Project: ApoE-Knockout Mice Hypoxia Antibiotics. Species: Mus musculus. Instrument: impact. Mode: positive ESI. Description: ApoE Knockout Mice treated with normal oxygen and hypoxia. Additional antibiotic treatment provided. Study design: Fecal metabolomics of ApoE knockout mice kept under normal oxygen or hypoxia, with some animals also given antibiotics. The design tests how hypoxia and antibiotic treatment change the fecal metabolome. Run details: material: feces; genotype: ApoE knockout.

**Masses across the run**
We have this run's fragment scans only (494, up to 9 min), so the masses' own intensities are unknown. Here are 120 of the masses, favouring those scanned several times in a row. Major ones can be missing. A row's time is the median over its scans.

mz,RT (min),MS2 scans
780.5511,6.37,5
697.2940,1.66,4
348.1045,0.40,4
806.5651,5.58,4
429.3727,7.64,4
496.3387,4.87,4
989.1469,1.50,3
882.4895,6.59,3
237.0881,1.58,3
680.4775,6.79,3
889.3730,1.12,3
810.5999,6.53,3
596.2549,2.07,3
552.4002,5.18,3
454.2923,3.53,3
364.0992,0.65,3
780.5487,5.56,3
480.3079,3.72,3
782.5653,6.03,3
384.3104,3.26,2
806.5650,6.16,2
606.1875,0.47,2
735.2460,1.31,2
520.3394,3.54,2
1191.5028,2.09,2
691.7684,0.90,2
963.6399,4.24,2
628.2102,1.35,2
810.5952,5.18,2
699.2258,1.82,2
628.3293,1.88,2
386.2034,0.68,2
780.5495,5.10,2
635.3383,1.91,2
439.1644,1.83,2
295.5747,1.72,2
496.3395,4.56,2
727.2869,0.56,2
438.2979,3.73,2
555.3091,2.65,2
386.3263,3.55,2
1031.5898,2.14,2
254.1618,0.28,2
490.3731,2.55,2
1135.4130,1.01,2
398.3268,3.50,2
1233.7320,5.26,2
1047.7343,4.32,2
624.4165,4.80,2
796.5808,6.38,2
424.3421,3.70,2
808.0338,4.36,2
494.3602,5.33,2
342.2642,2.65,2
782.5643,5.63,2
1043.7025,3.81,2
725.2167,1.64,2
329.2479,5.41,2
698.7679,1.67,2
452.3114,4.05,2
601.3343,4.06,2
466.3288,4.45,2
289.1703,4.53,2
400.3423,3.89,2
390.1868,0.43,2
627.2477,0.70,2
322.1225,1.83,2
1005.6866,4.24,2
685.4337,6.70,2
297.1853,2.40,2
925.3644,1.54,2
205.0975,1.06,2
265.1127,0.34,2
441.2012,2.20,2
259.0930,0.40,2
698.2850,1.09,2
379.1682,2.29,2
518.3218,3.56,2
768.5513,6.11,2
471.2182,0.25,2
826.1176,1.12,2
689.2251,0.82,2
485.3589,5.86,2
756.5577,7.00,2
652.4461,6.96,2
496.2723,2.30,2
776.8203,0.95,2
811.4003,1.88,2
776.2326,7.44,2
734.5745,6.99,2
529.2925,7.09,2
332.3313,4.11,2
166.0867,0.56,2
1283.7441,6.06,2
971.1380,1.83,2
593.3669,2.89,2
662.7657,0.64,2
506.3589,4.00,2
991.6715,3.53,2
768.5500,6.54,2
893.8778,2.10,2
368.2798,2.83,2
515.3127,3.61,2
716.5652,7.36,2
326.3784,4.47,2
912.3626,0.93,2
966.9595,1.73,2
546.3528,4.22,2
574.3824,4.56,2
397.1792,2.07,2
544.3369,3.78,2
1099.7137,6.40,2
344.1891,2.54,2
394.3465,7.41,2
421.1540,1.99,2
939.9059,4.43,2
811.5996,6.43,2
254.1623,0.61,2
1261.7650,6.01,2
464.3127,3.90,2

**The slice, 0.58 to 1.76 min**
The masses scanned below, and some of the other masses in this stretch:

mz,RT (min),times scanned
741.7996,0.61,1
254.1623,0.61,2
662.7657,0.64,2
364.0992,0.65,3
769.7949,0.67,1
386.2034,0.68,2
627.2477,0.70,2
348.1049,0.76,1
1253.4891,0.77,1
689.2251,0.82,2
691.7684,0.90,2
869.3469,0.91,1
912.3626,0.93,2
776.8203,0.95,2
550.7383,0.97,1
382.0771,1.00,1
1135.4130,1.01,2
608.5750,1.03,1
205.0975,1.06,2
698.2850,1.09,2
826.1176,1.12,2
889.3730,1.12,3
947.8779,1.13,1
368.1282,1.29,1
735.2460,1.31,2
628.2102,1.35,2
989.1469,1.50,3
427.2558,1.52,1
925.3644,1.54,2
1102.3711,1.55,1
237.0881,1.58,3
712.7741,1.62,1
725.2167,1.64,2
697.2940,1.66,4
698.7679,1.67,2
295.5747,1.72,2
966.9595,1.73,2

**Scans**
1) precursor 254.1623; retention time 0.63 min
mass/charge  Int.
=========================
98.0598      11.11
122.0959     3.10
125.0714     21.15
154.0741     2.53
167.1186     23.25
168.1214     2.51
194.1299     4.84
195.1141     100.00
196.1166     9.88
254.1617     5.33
Tentatively Verpacamide A, NC(N)=NCCCC1NC(=O)C2CCCN2C1=O or a related isomer (C11H19N5O2, [M+H]+). Class: Carboxylic acids and derivatives.
Peak formulas, by exact mass: 254.1617 = C11H20N5O2+ (precursor) | 195.1141 = C10H15N2O2+ (loss of CH5N3) | 194.1299 = C10H16N3O+ (loss of CH4N2O) | 167.1186 = C9H15N2O+ (loss of C2H5N3O) | 125.0714 = C6H9N2O+ | 98.0598 = C5H8NO+

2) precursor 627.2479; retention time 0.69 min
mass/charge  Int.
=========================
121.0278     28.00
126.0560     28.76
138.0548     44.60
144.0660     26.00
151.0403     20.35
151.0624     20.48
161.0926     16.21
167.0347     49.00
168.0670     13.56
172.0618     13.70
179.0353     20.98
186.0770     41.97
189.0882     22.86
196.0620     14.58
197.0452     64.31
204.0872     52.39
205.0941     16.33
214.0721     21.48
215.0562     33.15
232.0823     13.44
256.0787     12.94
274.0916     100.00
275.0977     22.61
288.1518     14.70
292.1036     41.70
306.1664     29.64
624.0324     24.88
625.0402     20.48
Low-mass fragments fit 144.0660 C6H10NO3+, 126.0560 C6H8NO2+.

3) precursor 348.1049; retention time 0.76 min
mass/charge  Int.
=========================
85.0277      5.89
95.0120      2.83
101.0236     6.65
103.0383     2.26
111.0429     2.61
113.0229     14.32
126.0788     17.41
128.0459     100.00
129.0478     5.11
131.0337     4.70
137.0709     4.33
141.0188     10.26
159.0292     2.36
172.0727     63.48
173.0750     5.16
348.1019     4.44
Likely Cc1ncc([N+](=O)[O-])n1CCOC1OC(C(=O)O)C(O)C(O)C1O or a close isomer (C12H17N3O9, [M+H]+). Class: Organooxygen compounds.
Peak formulas, by exact mass: 348.1019 = C12H18N3O9+ (precursor) | 172.0727 = C6H10N3O3+ | 141.0188 = C6H5O4+ | 137.0709 = C7H9N2O+ | 131.0337 = C5H7O4+ | 128.0459 = C4H6N3O2+ | 113.0229 = C5H5O3+ | 101.0236 = C4H5O3+ | 85.0277 = C4H5O2+

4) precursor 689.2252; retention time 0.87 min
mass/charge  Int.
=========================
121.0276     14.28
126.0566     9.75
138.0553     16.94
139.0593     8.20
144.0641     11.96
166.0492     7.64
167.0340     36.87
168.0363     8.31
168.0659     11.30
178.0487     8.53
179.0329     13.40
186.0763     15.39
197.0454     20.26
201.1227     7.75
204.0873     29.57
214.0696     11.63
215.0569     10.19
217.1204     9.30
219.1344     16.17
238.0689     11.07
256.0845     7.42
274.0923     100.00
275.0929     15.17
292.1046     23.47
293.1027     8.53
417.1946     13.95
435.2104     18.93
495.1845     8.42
C25H41N2O20+; most likely C25H40N2O20 as [M+H]+. No structure assigned. Class: Organooxygen compounds.
Peak formulas, by exact mass: 417.1946 = C16H33O12+ | 293.1027 = C15H17O6+ | 292.1046 = C11H18NO8+ | 274.0923 = C11H16NO7+ | 219.1344 = C9H19N2O4+ | 214.0696 = C9H12NO5+ | 204.0873 = C8H14NO5+ | 201.1227 = C9H17N2O3+ | 197.0454 = C9H9O5+ | 186.0763 = C8H12NO4+ | 179.0329 = C9H7O4+ | 178.0487 = C9H8NO3+ | 168.0659 = C8H10NO3+ | 167.0340 = C8H7O4+ | 166.0492 = C8H8NO3+ | 138.0553 = C7H8NO2+ | 121.0276 = C7H5O2+

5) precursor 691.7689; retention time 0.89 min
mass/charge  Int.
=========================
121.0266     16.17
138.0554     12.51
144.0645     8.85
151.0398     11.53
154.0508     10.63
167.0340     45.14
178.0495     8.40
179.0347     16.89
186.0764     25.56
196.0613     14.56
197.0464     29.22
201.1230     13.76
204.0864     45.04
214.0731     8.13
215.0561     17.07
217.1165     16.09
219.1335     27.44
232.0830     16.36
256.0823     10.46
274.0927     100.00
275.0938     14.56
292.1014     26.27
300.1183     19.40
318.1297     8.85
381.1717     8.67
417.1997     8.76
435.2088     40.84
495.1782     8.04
Unknown.

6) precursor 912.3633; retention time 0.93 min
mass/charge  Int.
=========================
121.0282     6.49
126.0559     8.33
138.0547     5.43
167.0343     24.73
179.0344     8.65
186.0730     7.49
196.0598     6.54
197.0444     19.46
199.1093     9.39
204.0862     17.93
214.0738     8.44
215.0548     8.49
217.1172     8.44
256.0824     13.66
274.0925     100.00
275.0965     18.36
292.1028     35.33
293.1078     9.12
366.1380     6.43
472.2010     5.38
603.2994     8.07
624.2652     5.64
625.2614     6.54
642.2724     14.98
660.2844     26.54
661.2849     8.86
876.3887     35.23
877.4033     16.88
Losses from the precursor: HCl to 876.3887. Low-mass fragments fit 126.0559 C6H8NO2+.

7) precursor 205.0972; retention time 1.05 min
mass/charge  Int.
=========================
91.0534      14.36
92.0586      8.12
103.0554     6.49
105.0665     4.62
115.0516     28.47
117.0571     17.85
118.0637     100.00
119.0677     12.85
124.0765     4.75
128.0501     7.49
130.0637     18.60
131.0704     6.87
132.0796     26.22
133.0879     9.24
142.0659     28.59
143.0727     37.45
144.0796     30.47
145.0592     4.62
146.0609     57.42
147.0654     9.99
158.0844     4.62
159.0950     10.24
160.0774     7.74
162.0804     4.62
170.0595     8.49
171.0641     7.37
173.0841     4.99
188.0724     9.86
[M+H]+ of C11H12N2O2, probably Tryptophan, NC(Cc1c[nH]c2ccccc12)C(=O)O. Class: Indoles and derivatives.
Peak formulas, by exact mass: 170.0595 = C11H8NO+ (loss of H2O + NH3) | 146.0609 = C9H8NO+ (loss of C2H5NO) | 144.0796 = C10H10N+ (loss of CH3NO2) | 142.0659 = C10H8N+ (loss of CH5NO2) | 132.0796 = C9H10N+ (loss of C2H3NO2) | 128.0501 = C9H6N+ (loss of C2H7NO2) | 124.0765 = C7H10NO+ (loss of C4H3NO) | 105.0665 = C3H9N2O2+ | 103.0554 = C8H7+ | 91.0534 = C7H7+
Ranked candidates for C11H12N2O2 [M+H]+: Tryptophan, NC(Cc1c[nH]c2ccccc12)C(=O)O (0.70) | other (0.30)

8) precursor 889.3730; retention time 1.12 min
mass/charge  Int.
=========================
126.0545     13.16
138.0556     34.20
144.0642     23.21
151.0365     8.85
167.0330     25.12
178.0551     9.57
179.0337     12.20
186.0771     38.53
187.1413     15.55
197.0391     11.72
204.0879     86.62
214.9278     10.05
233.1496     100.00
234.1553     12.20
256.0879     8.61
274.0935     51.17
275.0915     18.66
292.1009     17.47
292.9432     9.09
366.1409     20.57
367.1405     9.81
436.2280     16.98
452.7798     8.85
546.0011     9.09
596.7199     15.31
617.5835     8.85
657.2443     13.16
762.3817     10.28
Best ion formula, uncertain: C35H61N4O22+.
Peak formulas, by exact mass: 366.1409 = C14H24NO10+ | 274.0935 = C11H16NO7+ | 256.0879 = C17H10N3+ | 233.1496 = C10H21N2O4+ | 204.0879 = C8H14NO5+ | 186.0771 = C8H12NO4+ | 179.0337 = C9H7O4+ | 167.0330 = C8H7O4+ | 138.0556 = C7H8NO2+ | 126.0545 = C6H8NO2+

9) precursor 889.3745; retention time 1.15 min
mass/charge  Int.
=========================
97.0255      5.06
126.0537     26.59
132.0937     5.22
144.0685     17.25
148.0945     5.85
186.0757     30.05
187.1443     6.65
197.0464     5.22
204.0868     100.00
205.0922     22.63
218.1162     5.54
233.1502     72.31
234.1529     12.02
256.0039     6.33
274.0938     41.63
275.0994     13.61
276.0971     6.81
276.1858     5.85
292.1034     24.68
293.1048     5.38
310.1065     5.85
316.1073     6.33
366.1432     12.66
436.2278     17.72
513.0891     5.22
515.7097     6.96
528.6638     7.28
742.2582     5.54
Best ion formula, uncertain: C35H61N4O22+.
Peak formulas, by exact mass: 742.2582 = C33H44NO18+ | 366.1432 = C20H20N3O4+ | 316.1073 = C19H14N3O2+ | 310.1065 = C18H16NO4+ | 292.1034 = C11H18NO8+ | 274.0938 = C11H16NO7+ | 256.0039 = C4H6N3O10+ | 233.1502 = C10H21N2O4+ | 204.0868 = C8H14NO5+ | 187.1443 = C9H19N2O2+ | 186.0757 = C8H12NO4+

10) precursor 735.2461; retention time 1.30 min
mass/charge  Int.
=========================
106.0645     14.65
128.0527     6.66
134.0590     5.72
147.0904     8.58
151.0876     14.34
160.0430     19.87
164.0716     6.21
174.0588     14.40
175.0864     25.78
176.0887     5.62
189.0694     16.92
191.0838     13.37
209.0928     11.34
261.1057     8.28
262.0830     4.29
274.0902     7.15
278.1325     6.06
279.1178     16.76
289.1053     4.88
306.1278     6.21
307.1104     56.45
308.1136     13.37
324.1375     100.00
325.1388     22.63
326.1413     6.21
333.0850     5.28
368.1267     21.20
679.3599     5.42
Best ion formula, uncertain: C32H43N6O10S2+. Class: Carboxylic acids and derivatives.
Peak formulas, by exact mass: 209.0928 = C10H13N2O3+ | 175.0864 = C10H11N2O+ | 174.0588 = C7H12NO2S+ | 164.0716 = C9H10NO2+ | 160.0430 = C6H10NO2S+ | 151.0876 = C8H11N2O+ | 147.0904 = C9H11N2+ | 128.0527 = C6H10NS+ | 106.0645 = C7H8N+

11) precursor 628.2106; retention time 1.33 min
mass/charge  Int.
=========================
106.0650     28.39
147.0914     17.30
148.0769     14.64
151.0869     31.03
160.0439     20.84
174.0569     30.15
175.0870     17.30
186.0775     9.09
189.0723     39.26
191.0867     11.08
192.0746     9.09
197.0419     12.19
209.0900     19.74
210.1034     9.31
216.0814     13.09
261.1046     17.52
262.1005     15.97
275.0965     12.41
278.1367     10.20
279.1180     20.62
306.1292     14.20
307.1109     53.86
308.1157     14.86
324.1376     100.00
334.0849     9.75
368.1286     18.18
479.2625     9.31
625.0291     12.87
Low-mass fragments fit 147.0914 C9H11N2+, 106.0650 C7H8N+.

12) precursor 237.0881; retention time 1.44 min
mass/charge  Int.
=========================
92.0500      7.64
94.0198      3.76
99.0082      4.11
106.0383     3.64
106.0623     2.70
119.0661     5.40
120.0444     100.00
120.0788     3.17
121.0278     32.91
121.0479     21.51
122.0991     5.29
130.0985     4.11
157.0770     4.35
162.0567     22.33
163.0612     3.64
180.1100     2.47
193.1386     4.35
[M+H]+ of C11H12N2O4, probably 2-[(4-acetamidobenzoyl)amino]acetic acid, CC(=O)Nc1ccc(C(=O)NCC(=O)O)cc1. Class: Benzene and substituted derivatives.
Peak formulas, by exact mass: 157.0770 = C10H9N2+ (loss of CH4O4) | 121.0278 = C7H5O2+ | 120.0444 = C7H6NO+ | 99.0082 = C4H3O3+ | 92.0500 = C6H6N+
Ranked candidates for C11H12N2O4 [M+H]+: 2-[(4-acetamidobenzoyl)amino]acetic acid, CC(=O)Nc1ccc(C(=O)NCC(=O)O)cc1 (0.73) | other (0.27)

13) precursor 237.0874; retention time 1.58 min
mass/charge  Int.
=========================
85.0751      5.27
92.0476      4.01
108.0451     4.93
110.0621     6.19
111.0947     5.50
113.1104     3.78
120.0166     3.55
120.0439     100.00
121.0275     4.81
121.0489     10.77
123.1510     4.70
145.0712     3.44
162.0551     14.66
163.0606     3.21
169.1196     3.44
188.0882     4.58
[M+H]+ of C11H12N2O4, probably 2-[(4-acetamidobenzoyl)amino]acetic acid, CC(=O)Nc1ccc(C(=O)NCC(=O)O)cc1. Class: Benzene and substituted derivatives.
Peak formulas, by exact mass: 162.0551 = C9H8NO2+ (loss of C2H5NO2) | 121.0275 = C7H5O2+ | 120.0439 = C7H6NO+ | 108.0451 = C6H6NO+ | 85.0751 = C4H9N2+
Ranked candidates for C11H12N2O4 [M+H]+: 2-[(4-acetamidobenzoyl)amino]acetic acid, CC(=O)Nc1ccc(C(=O)NCC(=O)O)cc1 (0.73) | other (0.27)

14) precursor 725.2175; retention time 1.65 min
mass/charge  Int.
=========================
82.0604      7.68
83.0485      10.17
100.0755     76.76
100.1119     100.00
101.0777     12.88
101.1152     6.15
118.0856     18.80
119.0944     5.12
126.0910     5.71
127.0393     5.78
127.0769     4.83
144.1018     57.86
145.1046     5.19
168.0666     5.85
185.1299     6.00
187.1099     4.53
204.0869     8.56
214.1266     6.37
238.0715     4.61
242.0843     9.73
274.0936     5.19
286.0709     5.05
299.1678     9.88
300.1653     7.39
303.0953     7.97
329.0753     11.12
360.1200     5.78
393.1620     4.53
Low-mass fragments fit 118.0856 C5H12NO2+, 100.1119 C6H14N+.

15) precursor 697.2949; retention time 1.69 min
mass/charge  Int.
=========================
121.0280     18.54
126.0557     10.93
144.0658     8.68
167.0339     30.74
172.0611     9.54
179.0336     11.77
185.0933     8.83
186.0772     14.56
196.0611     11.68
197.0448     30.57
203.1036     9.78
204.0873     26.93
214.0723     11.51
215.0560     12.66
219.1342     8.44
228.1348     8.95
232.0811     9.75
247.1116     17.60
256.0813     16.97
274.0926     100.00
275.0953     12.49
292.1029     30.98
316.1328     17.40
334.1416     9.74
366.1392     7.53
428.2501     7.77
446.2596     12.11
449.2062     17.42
Low-mass fragments fit 144.0658 C6H10NO3+, 126.0557 C6H8NO2+.

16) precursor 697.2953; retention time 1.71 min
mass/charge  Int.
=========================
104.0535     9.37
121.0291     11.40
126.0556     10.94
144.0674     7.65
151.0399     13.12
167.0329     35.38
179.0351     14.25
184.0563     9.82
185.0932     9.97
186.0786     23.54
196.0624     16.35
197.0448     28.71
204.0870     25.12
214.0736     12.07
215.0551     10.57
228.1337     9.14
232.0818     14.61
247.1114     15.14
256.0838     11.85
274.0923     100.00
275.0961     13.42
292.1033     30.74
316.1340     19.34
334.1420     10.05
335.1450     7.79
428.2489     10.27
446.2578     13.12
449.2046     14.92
Not annotated.

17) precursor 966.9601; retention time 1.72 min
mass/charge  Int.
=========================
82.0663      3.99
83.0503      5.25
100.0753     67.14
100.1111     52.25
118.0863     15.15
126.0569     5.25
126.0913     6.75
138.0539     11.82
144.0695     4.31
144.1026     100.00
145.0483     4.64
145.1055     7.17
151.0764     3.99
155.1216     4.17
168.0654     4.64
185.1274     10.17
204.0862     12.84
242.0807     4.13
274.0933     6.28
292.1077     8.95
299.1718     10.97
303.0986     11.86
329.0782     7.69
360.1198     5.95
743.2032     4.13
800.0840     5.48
Low-mass fragments fit 144.1026 C7H14NO2+, 118.0863 C5H12NO2+, 100.1111 C6H14N+, 83.0503 C5H7O+.

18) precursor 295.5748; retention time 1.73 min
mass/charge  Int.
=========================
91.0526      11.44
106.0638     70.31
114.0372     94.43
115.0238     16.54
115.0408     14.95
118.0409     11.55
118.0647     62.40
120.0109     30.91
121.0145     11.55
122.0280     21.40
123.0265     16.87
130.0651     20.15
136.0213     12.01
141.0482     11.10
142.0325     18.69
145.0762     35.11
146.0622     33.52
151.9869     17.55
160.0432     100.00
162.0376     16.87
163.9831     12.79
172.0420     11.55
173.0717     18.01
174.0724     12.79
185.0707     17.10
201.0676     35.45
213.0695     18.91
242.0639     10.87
Unknown.

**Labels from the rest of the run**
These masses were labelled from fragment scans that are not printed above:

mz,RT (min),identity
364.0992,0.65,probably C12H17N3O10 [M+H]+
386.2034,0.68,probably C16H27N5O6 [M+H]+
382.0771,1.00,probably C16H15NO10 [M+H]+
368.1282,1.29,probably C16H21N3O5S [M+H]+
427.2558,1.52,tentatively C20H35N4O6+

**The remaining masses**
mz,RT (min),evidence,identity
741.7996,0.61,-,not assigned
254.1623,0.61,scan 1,"tentatively Verpacamide A or an isomer, C11H19N5O2 [M+H]+"
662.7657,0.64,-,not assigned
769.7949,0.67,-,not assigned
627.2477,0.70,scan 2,not assigned
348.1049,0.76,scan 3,"likely Cc1ncc([N+](=O)[O-])n1CCOC1OC(C(=O)O)C(O)C(O)C1O or an isomer, C12H17N3O9 [M+H]+"
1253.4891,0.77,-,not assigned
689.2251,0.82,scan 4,probably C25H40N2O20 [M+H]+
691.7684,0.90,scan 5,not assigned
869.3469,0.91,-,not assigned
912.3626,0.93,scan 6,not assigned
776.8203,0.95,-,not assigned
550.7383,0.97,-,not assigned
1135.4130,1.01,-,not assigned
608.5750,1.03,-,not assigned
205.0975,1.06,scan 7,"likely Tryptophan, C11H12N2O2 [M+H]+"
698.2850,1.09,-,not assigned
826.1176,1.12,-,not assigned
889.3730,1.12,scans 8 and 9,tentatively C35H61N4O22+
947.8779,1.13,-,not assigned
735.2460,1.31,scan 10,tentatively C32H43N6O10S2+
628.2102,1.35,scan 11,not assigned
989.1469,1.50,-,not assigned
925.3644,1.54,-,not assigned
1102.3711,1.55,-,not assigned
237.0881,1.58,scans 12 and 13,"likely 2-[(4-acetamidobenzoyl)amino]acetic acid, C11H12N2O4 [M+H]+"
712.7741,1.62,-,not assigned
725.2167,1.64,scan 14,not assigned
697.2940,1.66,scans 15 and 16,not assigned
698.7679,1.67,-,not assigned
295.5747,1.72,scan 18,not assigned
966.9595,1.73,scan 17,not assigned